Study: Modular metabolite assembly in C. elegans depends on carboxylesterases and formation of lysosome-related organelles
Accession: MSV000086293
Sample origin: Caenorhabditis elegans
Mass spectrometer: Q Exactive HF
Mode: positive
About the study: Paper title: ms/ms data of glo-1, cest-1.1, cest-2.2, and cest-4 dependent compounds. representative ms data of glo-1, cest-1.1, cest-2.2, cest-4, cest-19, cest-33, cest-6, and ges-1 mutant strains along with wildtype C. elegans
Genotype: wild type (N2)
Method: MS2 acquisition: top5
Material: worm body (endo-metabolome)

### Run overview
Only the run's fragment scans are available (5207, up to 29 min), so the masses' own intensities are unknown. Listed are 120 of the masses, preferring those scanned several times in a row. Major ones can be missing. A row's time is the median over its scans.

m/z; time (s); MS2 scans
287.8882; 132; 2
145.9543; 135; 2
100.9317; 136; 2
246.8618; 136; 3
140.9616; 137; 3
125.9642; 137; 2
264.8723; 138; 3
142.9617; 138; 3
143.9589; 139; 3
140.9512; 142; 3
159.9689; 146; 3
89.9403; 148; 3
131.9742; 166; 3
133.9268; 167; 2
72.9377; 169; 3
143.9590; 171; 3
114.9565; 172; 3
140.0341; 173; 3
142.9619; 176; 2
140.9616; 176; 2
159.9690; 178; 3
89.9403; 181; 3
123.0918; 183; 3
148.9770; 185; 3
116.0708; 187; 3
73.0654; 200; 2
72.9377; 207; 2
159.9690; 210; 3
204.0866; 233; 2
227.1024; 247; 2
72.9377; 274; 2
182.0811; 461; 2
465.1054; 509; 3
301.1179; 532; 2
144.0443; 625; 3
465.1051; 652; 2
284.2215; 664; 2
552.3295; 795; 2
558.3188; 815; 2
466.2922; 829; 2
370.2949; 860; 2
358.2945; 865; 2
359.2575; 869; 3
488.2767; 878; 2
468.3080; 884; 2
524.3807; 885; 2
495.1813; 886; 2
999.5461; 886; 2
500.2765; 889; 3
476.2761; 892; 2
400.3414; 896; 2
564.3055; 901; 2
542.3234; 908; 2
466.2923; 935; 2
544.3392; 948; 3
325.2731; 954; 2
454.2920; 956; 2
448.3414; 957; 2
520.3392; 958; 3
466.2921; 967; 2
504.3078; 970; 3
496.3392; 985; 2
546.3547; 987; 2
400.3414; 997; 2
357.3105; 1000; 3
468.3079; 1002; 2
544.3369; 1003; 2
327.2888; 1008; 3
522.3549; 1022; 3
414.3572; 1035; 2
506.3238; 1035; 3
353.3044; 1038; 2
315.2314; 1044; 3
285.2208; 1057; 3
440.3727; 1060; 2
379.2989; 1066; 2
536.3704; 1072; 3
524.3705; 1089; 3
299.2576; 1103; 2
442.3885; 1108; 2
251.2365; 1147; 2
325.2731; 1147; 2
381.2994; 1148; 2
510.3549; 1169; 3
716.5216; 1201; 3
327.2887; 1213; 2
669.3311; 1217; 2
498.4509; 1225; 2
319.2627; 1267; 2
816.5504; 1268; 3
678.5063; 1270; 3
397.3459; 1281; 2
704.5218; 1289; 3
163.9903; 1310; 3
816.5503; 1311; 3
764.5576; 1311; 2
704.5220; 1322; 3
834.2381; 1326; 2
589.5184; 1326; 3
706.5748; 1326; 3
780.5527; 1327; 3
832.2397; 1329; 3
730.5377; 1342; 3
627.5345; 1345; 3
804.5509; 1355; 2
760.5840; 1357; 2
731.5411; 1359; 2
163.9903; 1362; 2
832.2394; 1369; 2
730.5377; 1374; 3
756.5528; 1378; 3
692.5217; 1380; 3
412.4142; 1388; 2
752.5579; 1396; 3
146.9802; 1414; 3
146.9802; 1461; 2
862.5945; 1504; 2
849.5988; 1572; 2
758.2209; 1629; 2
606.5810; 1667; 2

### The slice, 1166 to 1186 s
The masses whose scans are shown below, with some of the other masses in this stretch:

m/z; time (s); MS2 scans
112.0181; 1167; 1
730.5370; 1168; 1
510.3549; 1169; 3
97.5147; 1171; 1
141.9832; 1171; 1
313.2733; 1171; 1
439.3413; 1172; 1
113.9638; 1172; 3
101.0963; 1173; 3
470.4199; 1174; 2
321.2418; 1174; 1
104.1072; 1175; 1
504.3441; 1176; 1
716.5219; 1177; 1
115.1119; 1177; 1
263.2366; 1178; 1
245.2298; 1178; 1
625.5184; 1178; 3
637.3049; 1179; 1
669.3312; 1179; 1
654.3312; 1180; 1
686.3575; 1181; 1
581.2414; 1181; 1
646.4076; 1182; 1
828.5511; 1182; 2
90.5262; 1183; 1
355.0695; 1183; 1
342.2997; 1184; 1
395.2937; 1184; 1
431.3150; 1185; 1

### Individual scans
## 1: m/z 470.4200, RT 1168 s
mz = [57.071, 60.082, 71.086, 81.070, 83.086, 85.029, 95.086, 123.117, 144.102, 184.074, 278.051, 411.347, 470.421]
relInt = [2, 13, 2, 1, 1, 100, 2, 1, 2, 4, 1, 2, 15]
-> CAR 21:0, C28H55NO4, [M+H]+; acylcarnitine by its class-specific fragments.

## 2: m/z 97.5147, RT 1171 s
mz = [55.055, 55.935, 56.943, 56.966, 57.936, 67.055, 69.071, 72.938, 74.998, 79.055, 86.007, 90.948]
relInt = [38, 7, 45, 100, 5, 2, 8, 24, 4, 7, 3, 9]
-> Unassigned.

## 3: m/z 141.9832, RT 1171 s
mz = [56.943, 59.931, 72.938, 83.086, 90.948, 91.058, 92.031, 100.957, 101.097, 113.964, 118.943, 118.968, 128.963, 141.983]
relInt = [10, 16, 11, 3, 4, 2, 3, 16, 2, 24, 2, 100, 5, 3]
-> Reads as inorganic or metal-containing ion. Confidence 0.80.

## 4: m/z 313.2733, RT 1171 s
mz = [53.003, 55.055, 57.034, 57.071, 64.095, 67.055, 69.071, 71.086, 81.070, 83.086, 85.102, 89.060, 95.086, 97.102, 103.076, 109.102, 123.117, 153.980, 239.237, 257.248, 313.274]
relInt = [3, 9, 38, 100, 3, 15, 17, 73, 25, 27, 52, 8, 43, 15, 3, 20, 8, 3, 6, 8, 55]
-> Lipid MG 16:0 (C19H38O4, [M+H-H2O]+); chains and positions are not fixed. Confidence 0.92.

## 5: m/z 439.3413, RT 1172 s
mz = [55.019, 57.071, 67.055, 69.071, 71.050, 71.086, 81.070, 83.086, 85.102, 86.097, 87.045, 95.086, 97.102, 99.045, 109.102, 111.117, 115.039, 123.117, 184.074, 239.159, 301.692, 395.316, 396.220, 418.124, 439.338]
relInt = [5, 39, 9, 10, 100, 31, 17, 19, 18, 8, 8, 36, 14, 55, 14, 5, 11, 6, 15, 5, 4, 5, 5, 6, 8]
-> Assigned ions: 99.045 C5H7O2+, 95.086 C7H11+, 83.086 C6H11+, 71.086 C5H11+, 71.050 C4H7O+, 57.071 C4H9+. Composition C26H47O5+; not identified further. Confidence 0.97.

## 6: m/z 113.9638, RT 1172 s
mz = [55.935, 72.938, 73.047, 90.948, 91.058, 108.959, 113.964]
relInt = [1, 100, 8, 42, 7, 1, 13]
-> Likely iron adduct ion: FeC2H4NO+. Confidence 0.97.

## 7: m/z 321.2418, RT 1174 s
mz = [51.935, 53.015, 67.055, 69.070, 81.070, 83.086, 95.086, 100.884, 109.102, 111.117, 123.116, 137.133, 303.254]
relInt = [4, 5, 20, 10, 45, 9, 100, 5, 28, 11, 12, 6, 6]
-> Ion formula probably C20H33O3+. May be an in-source fragment. Confidence 0.63.

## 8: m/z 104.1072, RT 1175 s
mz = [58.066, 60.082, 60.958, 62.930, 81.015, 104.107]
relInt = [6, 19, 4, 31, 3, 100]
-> Precursor loses C2H6O to 58.066. [M]+ of C5H14NO: Choline, C[N+](C)(C)CCO.

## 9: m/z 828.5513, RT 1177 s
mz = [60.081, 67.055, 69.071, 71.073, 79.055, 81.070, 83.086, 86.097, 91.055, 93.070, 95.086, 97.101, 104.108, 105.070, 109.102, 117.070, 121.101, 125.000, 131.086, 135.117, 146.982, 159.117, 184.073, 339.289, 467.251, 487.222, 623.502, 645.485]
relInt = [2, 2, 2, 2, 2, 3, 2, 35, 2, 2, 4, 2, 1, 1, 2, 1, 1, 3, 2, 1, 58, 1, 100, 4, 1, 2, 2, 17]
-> Ion formula probably C46H80NNaO8P+. Confidence 0.85. Class: Glycerophospholipids.

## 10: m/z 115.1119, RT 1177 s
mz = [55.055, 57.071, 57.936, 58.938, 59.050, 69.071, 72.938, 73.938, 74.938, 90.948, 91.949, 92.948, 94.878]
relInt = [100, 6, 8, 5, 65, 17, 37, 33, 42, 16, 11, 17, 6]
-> Precursor loses C2H6O to 69.071, C4H8 to 59.050. Ion C7H15O+, likely [M+H]+ of C7H14O; structure open. Confidence 0.84.
Ranked candidates for C7H14O [M+H]+: 5-Methyl-2-hexanone, CC(=O)CCC(C)C 0.20 | Heptanal, CCCCCCC=O 0.09 | 4-methyl-2-hexanone, CCC(C)CC(C)=O 0.06 | 3-Heptanone, CCCCC(=O)CC 0.05 | 5-Methylhexan-3-one, CCC(=O)CC(C)C 0.03 | none of these 0.57

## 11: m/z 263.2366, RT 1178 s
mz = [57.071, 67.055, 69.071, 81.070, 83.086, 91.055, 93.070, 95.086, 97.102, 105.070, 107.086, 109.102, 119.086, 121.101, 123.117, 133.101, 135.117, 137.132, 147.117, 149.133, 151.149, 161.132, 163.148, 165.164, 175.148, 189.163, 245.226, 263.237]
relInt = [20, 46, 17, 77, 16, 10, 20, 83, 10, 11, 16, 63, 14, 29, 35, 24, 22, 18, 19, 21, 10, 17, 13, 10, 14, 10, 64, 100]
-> Precursor loses H2O to 245.226. Composition C18H31O+; not identified further. Confidence 1.00. Class: Fatty Acyls.

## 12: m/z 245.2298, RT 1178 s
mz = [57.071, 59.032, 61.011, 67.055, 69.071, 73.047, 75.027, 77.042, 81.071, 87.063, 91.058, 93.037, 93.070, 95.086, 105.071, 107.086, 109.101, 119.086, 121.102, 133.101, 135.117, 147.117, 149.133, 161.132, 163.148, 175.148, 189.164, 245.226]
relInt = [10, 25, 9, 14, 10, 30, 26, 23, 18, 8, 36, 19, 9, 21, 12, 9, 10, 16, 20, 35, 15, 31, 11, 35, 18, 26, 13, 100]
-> Fragments with one fitting formula: 57.071 C4H9+.

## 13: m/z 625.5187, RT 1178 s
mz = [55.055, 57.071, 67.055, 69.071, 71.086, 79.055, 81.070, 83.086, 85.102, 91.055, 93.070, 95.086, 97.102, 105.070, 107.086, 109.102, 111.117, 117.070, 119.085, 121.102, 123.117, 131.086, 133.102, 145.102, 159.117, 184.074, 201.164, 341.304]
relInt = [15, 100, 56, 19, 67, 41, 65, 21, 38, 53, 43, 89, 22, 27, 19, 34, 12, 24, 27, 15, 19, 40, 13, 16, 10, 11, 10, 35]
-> Fragment formulas: 95.086 C7H11+, 71.086 C5H11+, 57.071 C4H9+. Ion C41H69O4+, likely [M+H-H2O]+ of C41H70O5; structure open. Confidence 0.87. Class: Glycerolipids.

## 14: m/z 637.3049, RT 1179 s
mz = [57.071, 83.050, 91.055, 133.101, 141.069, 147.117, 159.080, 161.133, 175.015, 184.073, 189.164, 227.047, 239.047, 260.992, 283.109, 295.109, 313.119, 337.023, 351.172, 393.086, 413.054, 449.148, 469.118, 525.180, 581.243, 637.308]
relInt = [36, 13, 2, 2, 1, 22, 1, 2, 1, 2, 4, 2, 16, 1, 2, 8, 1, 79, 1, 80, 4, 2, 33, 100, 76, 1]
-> [M+H]+ of C33H50O8P2; best candidate, uncertain: CC(C)(C)c1ccc(OP2(=O)OCC3(CO2)COP(=O)(Oc2ccc(C(C)(C)C)cc2C(C)(C)C)OC3)c(C(C)(C)C)c1. Confidence 0.65. Class: Organic phosphoric acids and derivatives.
Ranked candidates for C33H50O8P2 [M+H]+: CC(C)(C)c1ccc(OP2(=O)OCC3(CO2)COP(=O)(Oc2ccc(C(C)(C)C)cc2C(C)(C)C)OC3)c(C(C)(C)C)c1 0.65 | none of these 0.35

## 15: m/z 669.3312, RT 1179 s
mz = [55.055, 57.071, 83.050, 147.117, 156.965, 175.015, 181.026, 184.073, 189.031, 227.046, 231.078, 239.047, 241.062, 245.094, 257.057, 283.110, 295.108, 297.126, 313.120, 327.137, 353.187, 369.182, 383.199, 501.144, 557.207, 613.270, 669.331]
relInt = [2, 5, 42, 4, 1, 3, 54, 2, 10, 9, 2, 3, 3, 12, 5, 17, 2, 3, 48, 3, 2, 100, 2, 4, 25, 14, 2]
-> Precursor loses C4H8 to 613.270. Ion C34H55O9P2+, likely [M+H]+ of C34H54O9P2; structure open. Confidence 0.83.
Ranked candidates for C34H54O9P2 [M+H]+: COP(=O)(OCC1(CO)COP(=O)(Oc2ccc(C(C)(C)C)cc2C(C)(C)C)OC1)Oc1ccc(C(C)(C)C)cc1C(C)(C)C (in silico) 0.19 | none of these 0.81

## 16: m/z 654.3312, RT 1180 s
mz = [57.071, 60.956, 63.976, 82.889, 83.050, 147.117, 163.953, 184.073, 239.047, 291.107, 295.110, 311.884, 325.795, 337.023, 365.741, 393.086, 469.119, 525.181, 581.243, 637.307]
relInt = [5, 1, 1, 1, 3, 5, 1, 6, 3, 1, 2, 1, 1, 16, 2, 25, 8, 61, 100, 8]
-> Appears at about the same time as scan 14, and the two masses fit one molecule, C33H50O8P2, as [M+H]+ there and [M+NH4]+ here. The ion is then C33H54NO8P2+.
Ranked candidates for C33H50O8P2 [M+NH4]+: CC(C)(C)c1ccc(OP2(=O)OCC3(CO2)COP(=O)(Oc2ccc(C(C)(C)C)cc2C(C)(C)C)OC3)c(C(C)(C)C)c1 0.33 | none of these 0.67

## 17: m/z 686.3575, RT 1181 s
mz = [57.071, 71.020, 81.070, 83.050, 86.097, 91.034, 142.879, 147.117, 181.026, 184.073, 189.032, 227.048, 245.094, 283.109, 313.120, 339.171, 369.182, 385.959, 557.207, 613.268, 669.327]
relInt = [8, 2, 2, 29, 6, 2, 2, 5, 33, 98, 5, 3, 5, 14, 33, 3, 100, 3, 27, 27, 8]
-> Appears at about the same time as scan 15, and together they fit one molecule, C34H54O9P2, as [M+H]+ there and [M+NH4]+ here. That would make the ion C34H58NO9P2+.

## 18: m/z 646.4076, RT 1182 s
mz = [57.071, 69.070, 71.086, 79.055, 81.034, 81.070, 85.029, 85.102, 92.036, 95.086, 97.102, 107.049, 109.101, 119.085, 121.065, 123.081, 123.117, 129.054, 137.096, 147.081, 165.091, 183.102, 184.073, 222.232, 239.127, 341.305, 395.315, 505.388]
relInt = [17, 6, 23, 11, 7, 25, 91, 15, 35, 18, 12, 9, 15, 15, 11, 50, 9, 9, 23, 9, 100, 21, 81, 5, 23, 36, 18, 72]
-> Ion formula probably C33H61NO9P+. Confidence 0.77.

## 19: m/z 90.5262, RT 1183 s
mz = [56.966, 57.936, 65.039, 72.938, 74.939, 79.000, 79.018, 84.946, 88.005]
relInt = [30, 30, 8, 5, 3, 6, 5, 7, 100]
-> Unassigned.

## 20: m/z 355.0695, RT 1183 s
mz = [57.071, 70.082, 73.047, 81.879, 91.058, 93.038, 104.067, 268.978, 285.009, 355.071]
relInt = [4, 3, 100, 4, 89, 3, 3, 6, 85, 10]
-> Reads as siloxane background ion. Confidence 0.95.

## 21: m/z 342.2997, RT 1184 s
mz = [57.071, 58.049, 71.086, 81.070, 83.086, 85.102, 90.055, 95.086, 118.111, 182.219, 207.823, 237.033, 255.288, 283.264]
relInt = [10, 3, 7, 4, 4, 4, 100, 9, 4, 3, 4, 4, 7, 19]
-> Ion C20H40NO3+, likely [M+H]+ of C20H39NO3; structure open. Confidence 0.90. Class: Carboxylic acids and derivatives.

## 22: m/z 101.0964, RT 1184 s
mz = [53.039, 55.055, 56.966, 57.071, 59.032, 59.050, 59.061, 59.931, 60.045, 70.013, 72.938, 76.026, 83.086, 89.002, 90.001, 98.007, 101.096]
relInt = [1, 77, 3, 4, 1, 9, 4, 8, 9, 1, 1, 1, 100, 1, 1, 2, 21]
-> Precursor loses H2O to 83.086, C2H6O to 55.055. Ion C6H13O+, likely [M+H]+ of C6H12O; structure open. Confidence 0.73.

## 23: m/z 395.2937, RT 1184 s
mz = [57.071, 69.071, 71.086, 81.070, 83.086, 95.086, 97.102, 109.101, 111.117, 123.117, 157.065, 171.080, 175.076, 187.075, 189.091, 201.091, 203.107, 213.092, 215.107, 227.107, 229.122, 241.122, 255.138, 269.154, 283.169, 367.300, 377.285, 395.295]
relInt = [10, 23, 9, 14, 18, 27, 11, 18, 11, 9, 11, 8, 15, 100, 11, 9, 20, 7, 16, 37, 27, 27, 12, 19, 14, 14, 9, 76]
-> Ion formula probably C27H39O2+. Confidence 0.70.

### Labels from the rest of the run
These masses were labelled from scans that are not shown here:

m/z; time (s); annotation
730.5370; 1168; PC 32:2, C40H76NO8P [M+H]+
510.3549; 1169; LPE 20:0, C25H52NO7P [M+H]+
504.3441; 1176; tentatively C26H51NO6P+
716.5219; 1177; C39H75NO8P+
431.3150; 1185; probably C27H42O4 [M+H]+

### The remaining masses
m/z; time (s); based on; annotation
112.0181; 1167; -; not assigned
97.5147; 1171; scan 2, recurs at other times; not assigned (perhaps background, or a peak's tail)
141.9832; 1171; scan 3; probably an inorganic or metal-containing ion
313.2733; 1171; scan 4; MG 16:0, C19H38O4 [M+H-H2O]+
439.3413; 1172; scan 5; C26H47O5+
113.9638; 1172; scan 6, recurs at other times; probably an iron adduct ion (perhaps background, or a peak's tail)
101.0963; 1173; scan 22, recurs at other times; probably C6H12O [M+H]+ (perhaps background, or a peak's tail)
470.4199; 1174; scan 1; CAR 21:0, C28H55NO4 [M+H]+
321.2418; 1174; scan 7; tentatively C20H33O3+
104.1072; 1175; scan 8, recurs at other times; likely Choline, C5H14NO [M]+ (perhaps background, or a peak's tail)
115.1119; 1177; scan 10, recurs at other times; probably C7H14O [M+H]+ (perhaps background, or a peak's tail)
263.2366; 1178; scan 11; C18H31O+
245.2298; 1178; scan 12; not assigned
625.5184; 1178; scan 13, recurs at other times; probably C41H70O5 [M+H-H2O]+ (perhaps background, or a peak's tail)
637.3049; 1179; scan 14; tentatively CC(C)(C)c1ccc(OP2(=O)OCC3(CO2)COP(=O)(Oc2ccc(C(C)(C)C)cc2C(C)(C)C)OC3)c(C(C)(C)C)c1, C33H50O8P2 [M+H]+, usually a lab contaminant
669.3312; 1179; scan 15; probably C34H54O9P2 [M+H]+
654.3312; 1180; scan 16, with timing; probably [M+NH4]+ of the molecule that gives 637.3049 (C33H50O8P2), usually a lab contaminant
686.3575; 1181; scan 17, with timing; probably [M+NH4]+ of the molecule that gives 669.3312 (C34H54O9P2)
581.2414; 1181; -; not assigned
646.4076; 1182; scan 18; tentatively C33H61NO9P+
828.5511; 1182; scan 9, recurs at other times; tentatively C46H80NNaO8P+ (perhaps background, or a peak's tail)
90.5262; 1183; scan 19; not assigned
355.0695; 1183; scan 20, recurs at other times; probably a siloxane background ion (perhaps background, or a peak's tail)
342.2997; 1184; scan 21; probably C20H39NO3 [M+H]+
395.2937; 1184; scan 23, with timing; probably [M+H-2H2O]+ of the molecule that gives 431.3150 (C27H42O4)

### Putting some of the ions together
- At 1179 s, 2 masses probably come from one molecule, tentatively CC(C)(C)c1ccc(OP2(=O)OCC3(CO2)COP(=O)(Oc2ccc(C(C)(C)C)cc2C(C)(C)C)OC3)c(C(C)(C)C)c1 (C33H50O8P2), usually a lab contaminant: 637.3049 [M+H]+ and 654.3312 [M+NH4]+.
- At 1179 s, 2 masses probably come from one molecule, C34H54O9P2: 669.3312 [M+H]+ and 686.3575 [M+NH4]+.
- At 1185 s, 2 masses probably come from one molecule, C27H42O4: 431.3150 [M+H]+ and 395.2937 [M+H-2H2O]+.